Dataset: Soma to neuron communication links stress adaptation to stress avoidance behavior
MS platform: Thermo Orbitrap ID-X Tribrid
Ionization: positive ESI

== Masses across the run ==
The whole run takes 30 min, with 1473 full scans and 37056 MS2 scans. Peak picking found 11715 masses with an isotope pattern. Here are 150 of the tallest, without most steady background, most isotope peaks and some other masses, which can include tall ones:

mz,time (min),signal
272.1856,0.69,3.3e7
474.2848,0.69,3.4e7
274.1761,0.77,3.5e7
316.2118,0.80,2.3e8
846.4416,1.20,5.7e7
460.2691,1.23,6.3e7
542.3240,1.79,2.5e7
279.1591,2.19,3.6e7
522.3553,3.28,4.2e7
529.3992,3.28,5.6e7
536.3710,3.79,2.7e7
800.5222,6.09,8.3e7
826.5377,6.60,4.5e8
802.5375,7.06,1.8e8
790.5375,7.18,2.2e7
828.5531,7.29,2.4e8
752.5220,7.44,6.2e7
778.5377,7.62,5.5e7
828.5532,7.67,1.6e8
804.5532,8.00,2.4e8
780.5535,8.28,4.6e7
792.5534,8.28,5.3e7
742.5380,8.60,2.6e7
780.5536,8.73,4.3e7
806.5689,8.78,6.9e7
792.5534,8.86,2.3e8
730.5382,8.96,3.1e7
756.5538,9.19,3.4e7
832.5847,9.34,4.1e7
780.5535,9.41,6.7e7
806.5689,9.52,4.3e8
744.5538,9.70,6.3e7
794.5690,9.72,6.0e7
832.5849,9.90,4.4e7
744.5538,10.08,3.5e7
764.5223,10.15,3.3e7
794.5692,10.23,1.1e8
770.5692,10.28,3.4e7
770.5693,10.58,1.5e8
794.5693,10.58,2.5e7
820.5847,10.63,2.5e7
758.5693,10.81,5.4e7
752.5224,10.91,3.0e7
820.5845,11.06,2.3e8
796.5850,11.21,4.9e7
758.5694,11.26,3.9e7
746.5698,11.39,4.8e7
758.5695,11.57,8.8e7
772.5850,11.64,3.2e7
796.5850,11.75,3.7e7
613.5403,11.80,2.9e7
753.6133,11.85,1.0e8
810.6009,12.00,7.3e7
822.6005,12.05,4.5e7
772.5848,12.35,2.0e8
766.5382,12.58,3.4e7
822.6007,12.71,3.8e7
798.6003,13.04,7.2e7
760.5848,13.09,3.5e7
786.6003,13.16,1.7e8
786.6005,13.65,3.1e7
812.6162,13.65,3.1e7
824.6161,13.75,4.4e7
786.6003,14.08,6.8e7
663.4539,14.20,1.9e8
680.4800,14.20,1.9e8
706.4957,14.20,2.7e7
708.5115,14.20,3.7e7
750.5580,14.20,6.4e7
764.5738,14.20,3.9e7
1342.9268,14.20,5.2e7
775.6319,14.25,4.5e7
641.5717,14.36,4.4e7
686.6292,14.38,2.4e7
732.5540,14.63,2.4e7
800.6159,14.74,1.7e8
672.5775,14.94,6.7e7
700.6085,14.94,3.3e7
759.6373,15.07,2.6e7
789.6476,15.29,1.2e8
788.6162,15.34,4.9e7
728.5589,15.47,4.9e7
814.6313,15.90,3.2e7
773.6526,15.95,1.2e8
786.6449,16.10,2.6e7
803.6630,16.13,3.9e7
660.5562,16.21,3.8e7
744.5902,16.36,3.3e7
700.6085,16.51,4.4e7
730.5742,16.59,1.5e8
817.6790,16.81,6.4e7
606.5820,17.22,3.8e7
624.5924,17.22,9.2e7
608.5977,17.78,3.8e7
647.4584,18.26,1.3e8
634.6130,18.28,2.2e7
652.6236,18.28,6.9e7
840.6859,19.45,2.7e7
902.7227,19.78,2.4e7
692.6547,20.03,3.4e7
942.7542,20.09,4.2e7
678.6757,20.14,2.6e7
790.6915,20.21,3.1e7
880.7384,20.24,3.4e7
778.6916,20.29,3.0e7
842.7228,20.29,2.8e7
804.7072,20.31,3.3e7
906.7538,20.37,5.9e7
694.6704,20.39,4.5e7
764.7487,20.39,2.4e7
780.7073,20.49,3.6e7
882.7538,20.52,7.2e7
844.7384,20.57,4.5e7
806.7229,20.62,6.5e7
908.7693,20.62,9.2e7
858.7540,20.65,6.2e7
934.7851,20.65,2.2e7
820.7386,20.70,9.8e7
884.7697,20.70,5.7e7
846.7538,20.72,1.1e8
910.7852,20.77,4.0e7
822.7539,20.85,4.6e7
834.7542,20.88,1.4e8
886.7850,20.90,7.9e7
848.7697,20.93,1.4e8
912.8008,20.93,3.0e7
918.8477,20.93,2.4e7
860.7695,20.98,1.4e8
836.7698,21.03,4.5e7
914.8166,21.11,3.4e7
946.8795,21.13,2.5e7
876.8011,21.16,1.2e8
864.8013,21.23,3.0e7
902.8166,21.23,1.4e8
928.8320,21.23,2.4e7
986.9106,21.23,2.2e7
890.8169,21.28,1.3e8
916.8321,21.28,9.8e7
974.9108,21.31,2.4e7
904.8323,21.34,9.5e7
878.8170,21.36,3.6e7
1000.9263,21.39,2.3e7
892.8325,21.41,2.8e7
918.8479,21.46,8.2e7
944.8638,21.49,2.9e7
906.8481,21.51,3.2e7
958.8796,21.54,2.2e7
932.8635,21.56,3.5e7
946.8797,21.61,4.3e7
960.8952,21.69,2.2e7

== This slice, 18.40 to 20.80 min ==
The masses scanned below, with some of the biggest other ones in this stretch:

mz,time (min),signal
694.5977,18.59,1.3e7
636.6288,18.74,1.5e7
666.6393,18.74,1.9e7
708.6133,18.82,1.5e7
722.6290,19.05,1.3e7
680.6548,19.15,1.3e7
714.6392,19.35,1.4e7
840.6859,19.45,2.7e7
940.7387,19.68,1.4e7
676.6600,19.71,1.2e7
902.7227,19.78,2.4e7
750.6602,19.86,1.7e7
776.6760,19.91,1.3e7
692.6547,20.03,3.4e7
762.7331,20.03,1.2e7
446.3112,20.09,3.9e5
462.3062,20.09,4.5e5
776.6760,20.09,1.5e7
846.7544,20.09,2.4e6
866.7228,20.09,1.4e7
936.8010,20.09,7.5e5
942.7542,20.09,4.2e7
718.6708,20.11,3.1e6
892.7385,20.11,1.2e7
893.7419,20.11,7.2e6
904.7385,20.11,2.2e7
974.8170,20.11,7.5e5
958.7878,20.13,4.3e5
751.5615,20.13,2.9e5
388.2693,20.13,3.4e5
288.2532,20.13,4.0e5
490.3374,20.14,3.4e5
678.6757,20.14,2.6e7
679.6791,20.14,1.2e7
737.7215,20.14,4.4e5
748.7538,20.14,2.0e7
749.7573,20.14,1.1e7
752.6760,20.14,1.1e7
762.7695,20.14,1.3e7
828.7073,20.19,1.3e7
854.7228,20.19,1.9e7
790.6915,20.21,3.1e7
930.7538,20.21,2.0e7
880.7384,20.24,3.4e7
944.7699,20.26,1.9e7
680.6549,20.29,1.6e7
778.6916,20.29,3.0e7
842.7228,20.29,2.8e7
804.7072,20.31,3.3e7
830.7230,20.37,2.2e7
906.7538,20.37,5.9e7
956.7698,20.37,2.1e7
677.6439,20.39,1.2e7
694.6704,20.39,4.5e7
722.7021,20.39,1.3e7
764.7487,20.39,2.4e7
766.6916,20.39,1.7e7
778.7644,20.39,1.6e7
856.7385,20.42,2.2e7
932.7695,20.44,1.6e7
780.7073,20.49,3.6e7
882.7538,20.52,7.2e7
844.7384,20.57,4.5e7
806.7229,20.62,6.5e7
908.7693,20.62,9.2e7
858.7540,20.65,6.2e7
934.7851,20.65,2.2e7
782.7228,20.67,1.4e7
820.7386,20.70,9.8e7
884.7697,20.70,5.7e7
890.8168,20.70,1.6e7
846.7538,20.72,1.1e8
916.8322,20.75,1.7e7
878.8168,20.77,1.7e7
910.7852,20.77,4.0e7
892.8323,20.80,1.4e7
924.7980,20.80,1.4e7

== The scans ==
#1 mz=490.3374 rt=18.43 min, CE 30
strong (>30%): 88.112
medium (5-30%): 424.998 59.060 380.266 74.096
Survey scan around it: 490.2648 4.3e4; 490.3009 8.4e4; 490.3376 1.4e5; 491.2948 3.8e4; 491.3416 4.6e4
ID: Fragments with one fitting formula: 88.112 C5H14N+, 59.060 C2H7N2+. The spectrum may be mixed.

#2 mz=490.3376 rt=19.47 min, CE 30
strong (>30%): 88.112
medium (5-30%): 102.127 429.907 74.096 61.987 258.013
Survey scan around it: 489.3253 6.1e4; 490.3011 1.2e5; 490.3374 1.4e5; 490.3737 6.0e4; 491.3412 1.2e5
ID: Fragments with one fitting formula: 102.127 C6H16N+, 88.112 C5H14N+, 74.096 C4H12N+. The spectrum may be mixed.

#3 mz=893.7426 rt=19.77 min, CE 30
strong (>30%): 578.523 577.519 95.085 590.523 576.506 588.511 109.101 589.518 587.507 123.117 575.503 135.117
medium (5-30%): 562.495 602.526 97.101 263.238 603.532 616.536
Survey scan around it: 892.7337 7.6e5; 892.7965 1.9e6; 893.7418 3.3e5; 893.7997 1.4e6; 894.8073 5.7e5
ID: Ion formula probably C57H98NO6+. What was isolated is the M+1 isotope of that ion. Confidence 0.70. The spectrum may be mixed.

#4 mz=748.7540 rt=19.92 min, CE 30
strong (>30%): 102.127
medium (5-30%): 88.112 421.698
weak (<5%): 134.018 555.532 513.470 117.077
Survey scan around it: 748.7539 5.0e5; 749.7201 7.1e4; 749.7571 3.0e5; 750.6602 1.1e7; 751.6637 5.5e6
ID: Ion formula probably C49H98NO3+. This scan alone may not settle the call. Confidence 0.71.
Peaks:
- 88.112: C5H14N+
- 102.127: C6H16N+

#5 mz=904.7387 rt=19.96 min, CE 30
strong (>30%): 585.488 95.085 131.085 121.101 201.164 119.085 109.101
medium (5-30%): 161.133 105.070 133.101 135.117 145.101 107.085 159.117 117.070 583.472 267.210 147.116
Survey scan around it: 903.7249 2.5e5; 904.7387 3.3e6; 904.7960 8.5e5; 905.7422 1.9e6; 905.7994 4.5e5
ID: Level 3: TG 55:9 | C58H94O6 | [M+NH4]+. Sum composition; the individual chains are not resolved.
Peaks:
- 95.085: C7H11+
- 105.070: C8H9+
- 107.085: C8H11+
- 109.101: C8H13+
- 117.070: C9H9+
- 119.085: C9H11+
- 121.101: C9H13+
- 131.085: C10H11+
- 133.101: C10H13+
- 135.117: C10H15+
- 145.101: C11H13+
- 147.116: C11H15+
- 159.117: C12H15+
- 161.133: C12H17+
- 201.164: C15H21+
- 267.210: C20H27+
- 583.472: C38H63O4+
- 585.488: C38H65O4+

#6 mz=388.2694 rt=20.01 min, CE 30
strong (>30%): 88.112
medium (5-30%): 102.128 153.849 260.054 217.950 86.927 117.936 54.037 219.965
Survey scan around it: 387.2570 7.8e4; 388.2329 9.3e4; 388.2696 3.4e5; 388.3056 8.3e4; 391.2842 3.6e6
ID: Ion formula probably C20H38NO6+. Confidence 0.78.
Peaks:
- 88.112: C5H14N+
- 102.128: C6H16N+

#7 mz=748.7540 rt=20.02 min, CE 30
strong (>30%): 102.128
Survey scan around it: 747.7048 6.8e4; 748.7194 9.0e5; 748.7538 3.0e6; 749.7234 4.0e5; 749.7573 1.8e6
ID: Ion formula probably C49H98NO3+. This scan alone may not settle the call. Confidence 0.71.
Peaks:
- 102.128: C6H16N+

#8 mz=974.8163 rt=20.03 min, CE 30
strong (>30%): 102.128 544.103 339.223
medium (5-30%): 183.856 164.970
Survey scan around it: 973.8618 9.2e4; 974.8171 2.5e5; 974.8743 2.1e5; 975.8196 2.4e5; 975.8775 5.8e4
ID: Ion formula probably C63H108NO6+.

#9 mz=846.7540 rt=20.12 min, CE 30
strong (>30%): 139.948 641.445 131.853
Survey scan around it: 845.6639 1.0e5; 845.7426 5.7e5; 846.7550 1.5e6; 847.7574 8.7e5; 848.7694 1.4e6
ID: Ion formula probably C53H100NO6+. This scan alone may not settle the call.

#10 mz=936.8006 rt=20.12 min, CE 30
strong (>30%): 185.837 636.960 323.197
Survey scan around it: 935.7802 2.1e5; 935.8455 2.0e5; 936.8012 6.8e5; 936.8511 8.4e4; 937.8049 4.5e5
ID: Ion formula probably C60H106NO6+. This scan alone may not settle the call.

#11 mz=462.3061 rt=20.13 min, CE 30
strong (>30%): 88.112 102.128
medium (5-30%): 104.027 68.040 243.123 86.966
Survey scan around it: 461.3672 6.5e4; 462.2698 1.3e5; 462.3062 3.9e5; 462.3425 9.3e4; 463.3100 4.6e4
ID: Formula candidates: C23H44NO8+, score 0.75. Fragments with one fitting formula: 102.128 C6H16N+, 88.112 C5H14N+.

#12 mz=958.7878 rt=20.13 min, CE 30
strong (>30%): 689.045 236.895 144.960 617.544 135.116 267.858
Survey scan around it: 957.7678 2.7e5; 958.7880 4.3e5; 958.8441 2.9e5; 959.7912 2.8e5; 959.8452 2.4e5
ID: Ion formula probably C62H104NO6+. This scan alone may not settle the call. Much of the strong signal is not assigned to this ion.

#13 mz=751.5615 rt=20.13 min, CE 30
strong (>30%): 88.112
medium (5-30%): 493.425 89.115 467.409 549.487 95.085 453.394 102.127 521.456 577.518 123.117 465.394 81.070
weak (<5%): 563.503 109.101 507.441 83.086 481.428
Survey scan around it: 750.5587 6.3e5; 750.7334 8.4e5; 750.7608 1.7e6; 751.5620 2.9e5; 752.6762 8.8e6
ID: Formula candidates: C46H75N2O6+, score 0.20. Fragments with one fitting formula: 123.117 C9H15+, 102.127 C6H16N+, 95.085 C7H11+, 88.112 C5H14N+, 81.070 C6H9+. The spectrum may be mixed.

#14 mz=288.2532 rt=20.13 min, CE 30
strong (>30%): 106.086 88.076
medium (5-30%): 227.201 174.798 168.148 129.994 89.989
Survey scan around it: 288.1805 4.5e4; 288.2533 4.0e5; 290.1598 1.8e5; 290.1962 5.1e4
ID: Lauryl diethanolamide, CCCCCCCCCCCC(=O)N(CCO)CCO or a close isomer (C16H33NO3, [M+H]+). Confidence 0.97. Likely class: Fatty Acyls.
Ranked candidates for C16H33NO3 [M+H]+:
- Lauryl diethanolamide, CCCCCCCCCCCC(=O)N(CCO)CCO 0.16
- other 0.84
Peaks:
- 88.076: C4H10NO+
- 106.086: C4H12NO2+

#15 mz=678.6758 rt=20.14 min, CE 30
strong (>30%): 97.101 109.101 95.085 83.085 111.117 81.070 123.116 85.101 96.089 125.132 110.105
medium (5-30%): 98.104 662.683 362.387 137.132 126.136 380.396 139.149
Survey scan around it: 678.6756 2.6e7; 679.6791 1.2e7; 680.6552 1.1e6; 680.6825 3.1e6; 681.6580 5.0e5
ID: C44H88NO3+; most likely C44H84O3 as [M+NH4]+. No structure assigned. Confidence 0.91.
Peaks:
- 81.070: C6H9+
- 83.085: C6H11+
- 85.101: C6H13+
- 95.085: C7H11+
- 97.101: C7H13+
- 109.101: C8H13+
- 111.117: C8H15+
- 123.116: C9H15+
- 125.132: C9H17+
- 137.132: C10H17+

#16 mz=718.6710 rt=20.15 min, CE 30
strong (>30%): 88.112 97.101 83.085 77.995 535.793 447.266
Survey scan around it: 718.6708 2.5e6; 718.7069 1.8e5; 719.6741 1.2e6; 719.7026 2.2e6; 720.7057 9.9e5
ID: Ion formula C46H88NO4+; adduct and structure open. This scan alone may not settle the call. Confidence 0.96.
Peaks:
- 83.085: C6H11+
- 97.101: C7H13+

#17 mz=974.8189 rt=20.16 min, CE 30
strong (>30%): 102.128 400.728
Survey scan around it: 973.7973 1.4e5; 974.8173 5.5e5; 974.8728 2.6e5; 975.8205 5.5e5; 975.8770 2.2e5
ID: Ion formula probably C63H108NO6+. This scan alone may not settle the call. Confidence 0.87.

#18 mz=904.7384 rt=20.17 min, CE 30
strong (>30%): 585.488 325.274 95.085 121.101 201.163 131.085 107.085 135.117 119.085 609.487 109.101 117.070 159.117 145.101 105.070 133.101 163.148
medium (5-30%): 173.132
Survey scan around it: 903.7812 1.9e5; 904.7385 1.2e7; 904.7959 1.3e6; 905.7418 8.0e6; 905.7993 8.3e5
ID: Ion formula probably C58H98NO6+.
Peaks:
- 95.085: C7H11+
- 105.070: C8H9+
- 107.085: C8H11+
- 109.101: C8H13+
- 117.070: C9H9+
- 119.085: C9H11+
- 121.101: C9H13+
- 131.085: C10H11+
- 133.101: C10H13+
- 135.117: C10H15+
- 145.101: C11H13+
- 159.117: C12H15+
- 163.148: C12H19+
- 173.132: C13H17+
- 201.163: C15H21+
- 325.274: C20H37O3+
- 585.488: C38H65O4+
- 609.487: C40H65O4+

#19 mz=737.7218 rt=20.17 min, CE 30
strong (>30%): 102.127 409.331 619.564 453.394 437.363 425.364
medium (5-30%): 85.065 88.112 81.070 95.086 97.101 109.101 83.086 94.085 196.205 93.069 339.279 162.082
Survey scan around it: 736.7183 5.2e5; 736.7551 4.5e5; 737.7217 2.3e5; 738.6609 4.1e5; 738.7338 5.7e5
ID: Ion formula probably C47H94NO4+. What was isolated is the M+1 isotope of that ion. Confidence 0.80. The spectrum may be mixed.

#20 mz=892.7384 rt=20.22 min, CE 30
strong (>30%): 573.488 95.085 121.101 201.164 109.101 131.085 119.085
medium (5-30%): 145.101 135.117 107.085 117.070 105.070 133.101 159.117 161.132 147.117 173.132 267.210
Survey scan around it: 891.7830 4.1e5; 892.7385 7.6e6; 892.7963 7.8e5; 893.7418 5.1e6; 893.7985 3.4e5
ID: triacylglycerol; TG 54:8; C57H94O6; [M+NH4]+. Only the total of carbons and double bonds is known.
Peaks:
- 95.085: C7H11+
- 105.070: C8H9+
- 107.085: C8H11+
- 109.101: C8H13+
- 117.070: C9H9+
- 119.085: C9H11+
- 121.101: C9H13+
- 131.085: C10H11+
- 133.101: C10H13+
- 135.117: C10H15+
- 145.101: C11H13+
- 147.117: C11H15+
- 159.117: C12H15+
- 161.132: C12H17+
- 173.132: C13H17+
- 201.164: C15H21+
- 267.210: C20H27+
- 573.488: C37H65O4+

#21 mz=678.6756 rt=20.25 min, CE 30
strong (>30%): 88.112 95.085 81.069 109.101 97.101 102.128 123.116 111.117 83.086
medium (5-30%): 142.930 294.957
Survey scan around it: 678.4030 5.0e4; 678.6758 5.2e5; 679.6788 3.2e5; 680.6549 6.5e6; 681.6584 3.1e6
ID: Ion formula probably C44H88NO3+. Confidence 0.81.
Peaks:
- 81.069: C6H9+
- 83.086: C6H11+
- 95.085: C7H11+
- 97.101: C7H13+
- 109.101: C8H13+
- 111.117: C8H15+
- 123.116: C9H15+

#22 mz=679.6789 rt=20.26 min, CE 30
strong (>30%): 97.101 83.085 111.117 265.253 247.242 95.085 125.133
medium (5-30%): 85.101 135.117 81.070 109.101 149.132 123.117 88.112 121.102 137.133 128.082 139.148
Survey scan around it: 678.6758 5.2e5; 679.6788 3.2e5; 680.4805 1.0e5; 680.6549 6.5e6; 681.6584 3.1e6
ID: Ion formula probably C44H88NO3+. What was isolated is the M+1 isotope of that ion. Confidence 0.89.

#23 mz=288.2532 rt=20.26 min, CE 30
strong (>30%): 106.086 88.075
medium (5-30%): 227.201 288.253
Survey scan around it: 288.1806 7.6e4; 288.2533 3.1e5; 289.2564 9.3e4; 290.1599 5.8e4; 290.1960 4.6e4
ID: Lauryl diethanolamide, CCCCCCCCCCCC(=O)N(CCO)CCO or a close isomer (C16H33NO3, [M+H]+). Confidence 0.99.
Ranked candidates for C16H33NO3 [M+H]+:
- Lauryl diethanolamide, CCCCCCCCCCCC(=O)N(CCO)CCO 0.16
- other 0.84
Peaks:
- 88.075: C4H10NO+
- 106.086: C4H12NO2+
- 227.201: C14H27O2+ (C2H7NO lost)
- 288.253: precursor

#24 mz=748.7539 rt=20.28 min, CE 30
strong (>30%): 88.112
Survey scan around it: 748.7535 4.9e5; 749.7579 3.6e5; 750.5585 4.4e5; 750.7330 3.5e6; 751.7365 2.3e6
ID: Ion formula probably C49H98NO3+. This scan alone may not settle the call. Confidence 0.70.
Peaks:
- 88.112: C5H14N+

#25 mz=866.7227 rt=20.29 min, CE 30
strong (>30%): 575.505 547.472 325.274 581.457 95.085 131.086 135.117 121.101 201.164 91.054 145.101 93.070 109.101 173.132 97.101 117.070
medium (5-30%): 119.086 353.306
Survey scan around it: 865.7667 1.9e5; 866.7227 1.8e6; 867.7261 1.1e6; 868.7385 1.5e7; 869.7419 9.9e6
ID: Ion formula C55H96NO6+; adduct and structure open. Confidence 1.00.
Peaks:
- 91.054: C7H7+
- 93.070: C7H9+
- 95.085: C7H11+
- 97.101: C7H13+
- 109.101: C8H13+
- 117.070: C9H9+
- 119.086: C9H11+
- 121.101: C9H13+
- 131.086: C10H11+
- 135.117: C10H15+
- 145.101: C11H13+
- 173.132: C13H17+
- 201.164: C15H21+
- 325.274: C20H37O3+
- 547.472: C35H63O4+
- 575.505: C40H65NO+•
- 581.457: C38H61O4+

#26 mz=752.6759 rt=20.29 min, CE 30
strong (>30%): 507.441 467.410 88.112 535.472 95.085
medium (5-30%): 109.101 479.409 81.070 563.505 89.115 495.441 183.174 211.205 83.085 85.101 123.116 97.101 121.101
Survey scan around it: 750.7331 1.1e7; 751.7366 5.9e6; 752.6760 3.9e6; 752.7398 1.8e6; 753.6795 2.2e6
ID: Ion formula C46H90NO6+; adduct and structure open. Confidence 1.00. Likely class: Glycerolipids.
Peaks:
- 81.070: C6H9+
- 83.085: C6H11+
- 85.101: C6H13+
- 95.085: C7H11+
- 97.101: C7H13+
- 109.101: C8H13+
- 121.101: C9H13+
- 123.116: C9H15+
- 183.174: C12H23O+
- 211.205: C14H27O+
- 467.410: C29H55O4+
- 479.409: C30H55O4+
- 495.441: C31H59O4+
- 507.441: C32H59O4+
- 535.472: C34H63O4+

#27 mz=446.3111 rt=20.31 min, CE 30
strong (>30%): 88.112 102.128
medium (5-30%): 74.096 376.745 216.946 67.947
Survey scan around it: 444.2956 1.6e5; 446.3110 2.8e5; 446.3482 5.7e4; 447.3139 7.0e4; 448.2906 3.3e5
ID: Formula candidates: C23H44NO7+, score 0.82. If C23H44NO7+: fragments: 102.128 C6H16N+, 88.112 C5H14N+, 74.096 C4H12N+.

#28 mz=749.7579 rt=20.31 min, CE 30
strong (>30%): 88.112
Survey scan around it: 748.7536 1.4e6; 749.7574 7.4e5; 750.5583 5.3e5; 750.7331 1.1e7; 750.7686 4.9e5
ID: Ion formula probably C49H98NO3+. What was isolated is the M+1 isotope of that ion. Confidence 0.78.

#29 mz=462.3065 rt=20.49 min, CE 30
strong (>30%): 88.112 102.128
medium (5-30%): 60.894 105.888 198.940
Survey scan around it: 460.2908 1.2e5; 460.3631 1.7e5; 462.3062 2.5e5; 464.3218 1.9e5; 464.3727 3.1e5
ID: Formula candidates: C23H44NO8+, score 0.39. Fragments with one fitting formula: 102.128 C6H16N+, 88.112 C5H14N+.

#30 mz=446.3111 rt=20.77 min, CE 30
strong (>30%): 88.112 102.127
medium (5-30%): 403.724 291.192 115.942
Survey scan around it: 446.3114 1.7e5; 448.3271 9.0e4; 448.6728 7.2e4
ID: Formula candidates: C23H44NO7+, score 0.41. Fragments with one fitting formula: 102.127 C6H16N+, 88.112 C5H14N+.

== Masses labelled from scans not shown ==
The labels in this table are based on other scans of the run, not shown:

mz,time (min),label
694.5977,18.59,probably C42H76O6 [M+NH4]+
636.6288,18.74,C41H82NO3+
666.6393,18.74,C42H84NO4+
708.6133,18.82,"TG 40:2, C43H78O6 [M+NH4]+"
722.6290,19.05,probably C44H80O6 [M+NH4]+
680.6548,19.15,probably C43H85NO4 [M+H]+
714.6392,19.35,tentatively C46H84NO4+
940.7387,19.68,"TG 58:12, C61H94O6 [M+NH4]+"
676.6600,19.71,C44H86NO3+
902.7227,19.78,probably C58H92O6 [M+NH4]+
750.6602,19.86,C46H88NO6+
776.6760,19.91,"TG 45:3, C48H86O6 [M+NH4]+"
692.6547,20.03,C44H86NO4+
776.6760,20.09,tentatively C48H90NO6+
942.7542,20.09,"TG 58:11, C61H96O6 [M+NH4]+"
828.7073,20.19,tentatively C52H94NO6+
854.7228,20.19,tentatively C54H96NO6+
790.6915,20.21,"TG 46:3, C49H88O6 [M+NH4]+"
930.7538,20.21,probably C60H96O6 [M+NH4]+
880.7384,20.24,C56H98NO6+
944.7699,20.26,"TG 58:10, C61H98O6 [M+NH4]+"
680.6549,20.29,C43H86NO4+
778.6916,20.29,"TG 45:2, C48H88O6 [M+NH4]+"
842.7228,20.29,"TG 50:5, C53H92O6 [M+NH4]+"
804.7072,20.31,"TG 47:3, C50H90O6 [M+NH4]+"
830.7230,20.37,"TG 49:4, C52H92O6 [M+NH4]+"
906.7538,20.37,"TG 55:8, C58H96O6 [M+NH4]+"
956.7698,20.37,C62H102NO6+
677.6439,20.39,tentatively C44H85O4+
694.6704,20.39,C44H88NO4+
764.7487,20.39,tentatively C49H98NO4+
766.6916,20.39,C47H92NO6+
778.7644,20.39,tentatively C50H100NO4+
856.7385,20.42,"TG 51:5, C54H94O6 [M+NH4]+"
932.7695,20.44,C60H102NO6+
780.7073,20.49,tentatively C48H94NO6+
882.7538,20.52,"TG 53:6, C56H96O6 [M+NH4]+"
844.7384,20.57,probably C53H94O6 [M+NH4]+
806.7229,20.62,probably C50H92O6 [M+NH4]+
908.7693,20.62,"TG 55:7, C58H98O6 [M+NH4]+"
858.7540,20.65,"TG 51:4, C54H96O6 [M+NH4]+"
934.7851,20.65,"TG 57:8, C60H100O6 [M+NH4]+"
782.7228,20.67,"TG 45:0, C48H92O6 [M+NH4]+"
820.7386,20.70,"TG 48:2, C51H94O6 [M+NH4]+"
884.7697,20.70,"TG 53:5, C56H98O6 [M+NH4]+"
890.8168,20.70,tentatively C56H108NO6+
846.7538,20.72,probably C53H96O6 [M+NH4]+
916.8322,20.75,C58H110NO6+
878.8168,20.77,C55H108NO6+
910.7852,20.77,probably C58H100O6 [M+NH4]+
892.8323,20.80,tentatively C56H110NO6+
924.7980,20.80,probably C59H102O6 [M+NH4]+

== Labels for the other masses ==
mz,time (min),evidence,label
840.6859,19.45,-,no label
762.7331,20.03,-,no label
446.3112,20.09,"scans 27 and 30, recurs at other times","no label (perhaps background, or a peak's tail)"
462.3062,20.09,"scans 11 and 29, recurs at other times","no label (perhaps background, or a peak's tail)"
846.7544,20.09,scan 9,tentatively C53H100NO6+
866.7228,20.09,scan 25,C55H96NO6+
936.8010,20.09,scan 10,tentatively C60H106NO6+
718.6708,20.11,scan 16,probably C46H88NO4+
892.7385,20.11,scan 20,"TG 54:8, C57H94O6 [M+NH4]+"
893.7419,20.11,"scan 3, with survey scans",probably an isotope peak of 892.7385
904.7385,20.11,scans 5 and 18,"TG 55:9, C58H94O6 [M+NH4]+"
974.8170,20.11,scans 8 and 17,tentatively C63H108NO6+
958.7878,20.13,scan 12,tentatively C62H104NO6+ (the spectrum may be mixed)
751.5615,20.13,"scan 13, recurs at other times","no label (perhaps background, or a peak's tail)"
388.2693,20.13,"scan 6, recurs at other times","tentatively C20H38NO6+ (perhaps background, or a peak's tail)"
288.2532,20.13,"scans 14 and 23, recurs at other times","Lauryl diethanolamide or an isomer, C16H33NO3 [M+H]+, usually a lab contaminant (perhaps background, or a peak's tail)"
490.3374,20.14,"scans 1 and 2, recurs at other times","no label (perhaps background, or a peak's tail)"
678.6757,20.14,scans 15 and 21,probably C44H84O3 [M+NH4]+
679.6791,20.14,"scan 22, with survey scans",probably an isotope peak of 678.6757
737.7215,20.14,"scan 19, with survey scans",probably an isotope peak of 736.7184
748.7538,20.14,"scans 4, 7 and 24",tentatively C49H98NO3+
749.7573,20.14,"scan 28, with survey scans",probably an isotope peak of 748.7538
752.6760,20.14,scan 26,C46H90NO6+
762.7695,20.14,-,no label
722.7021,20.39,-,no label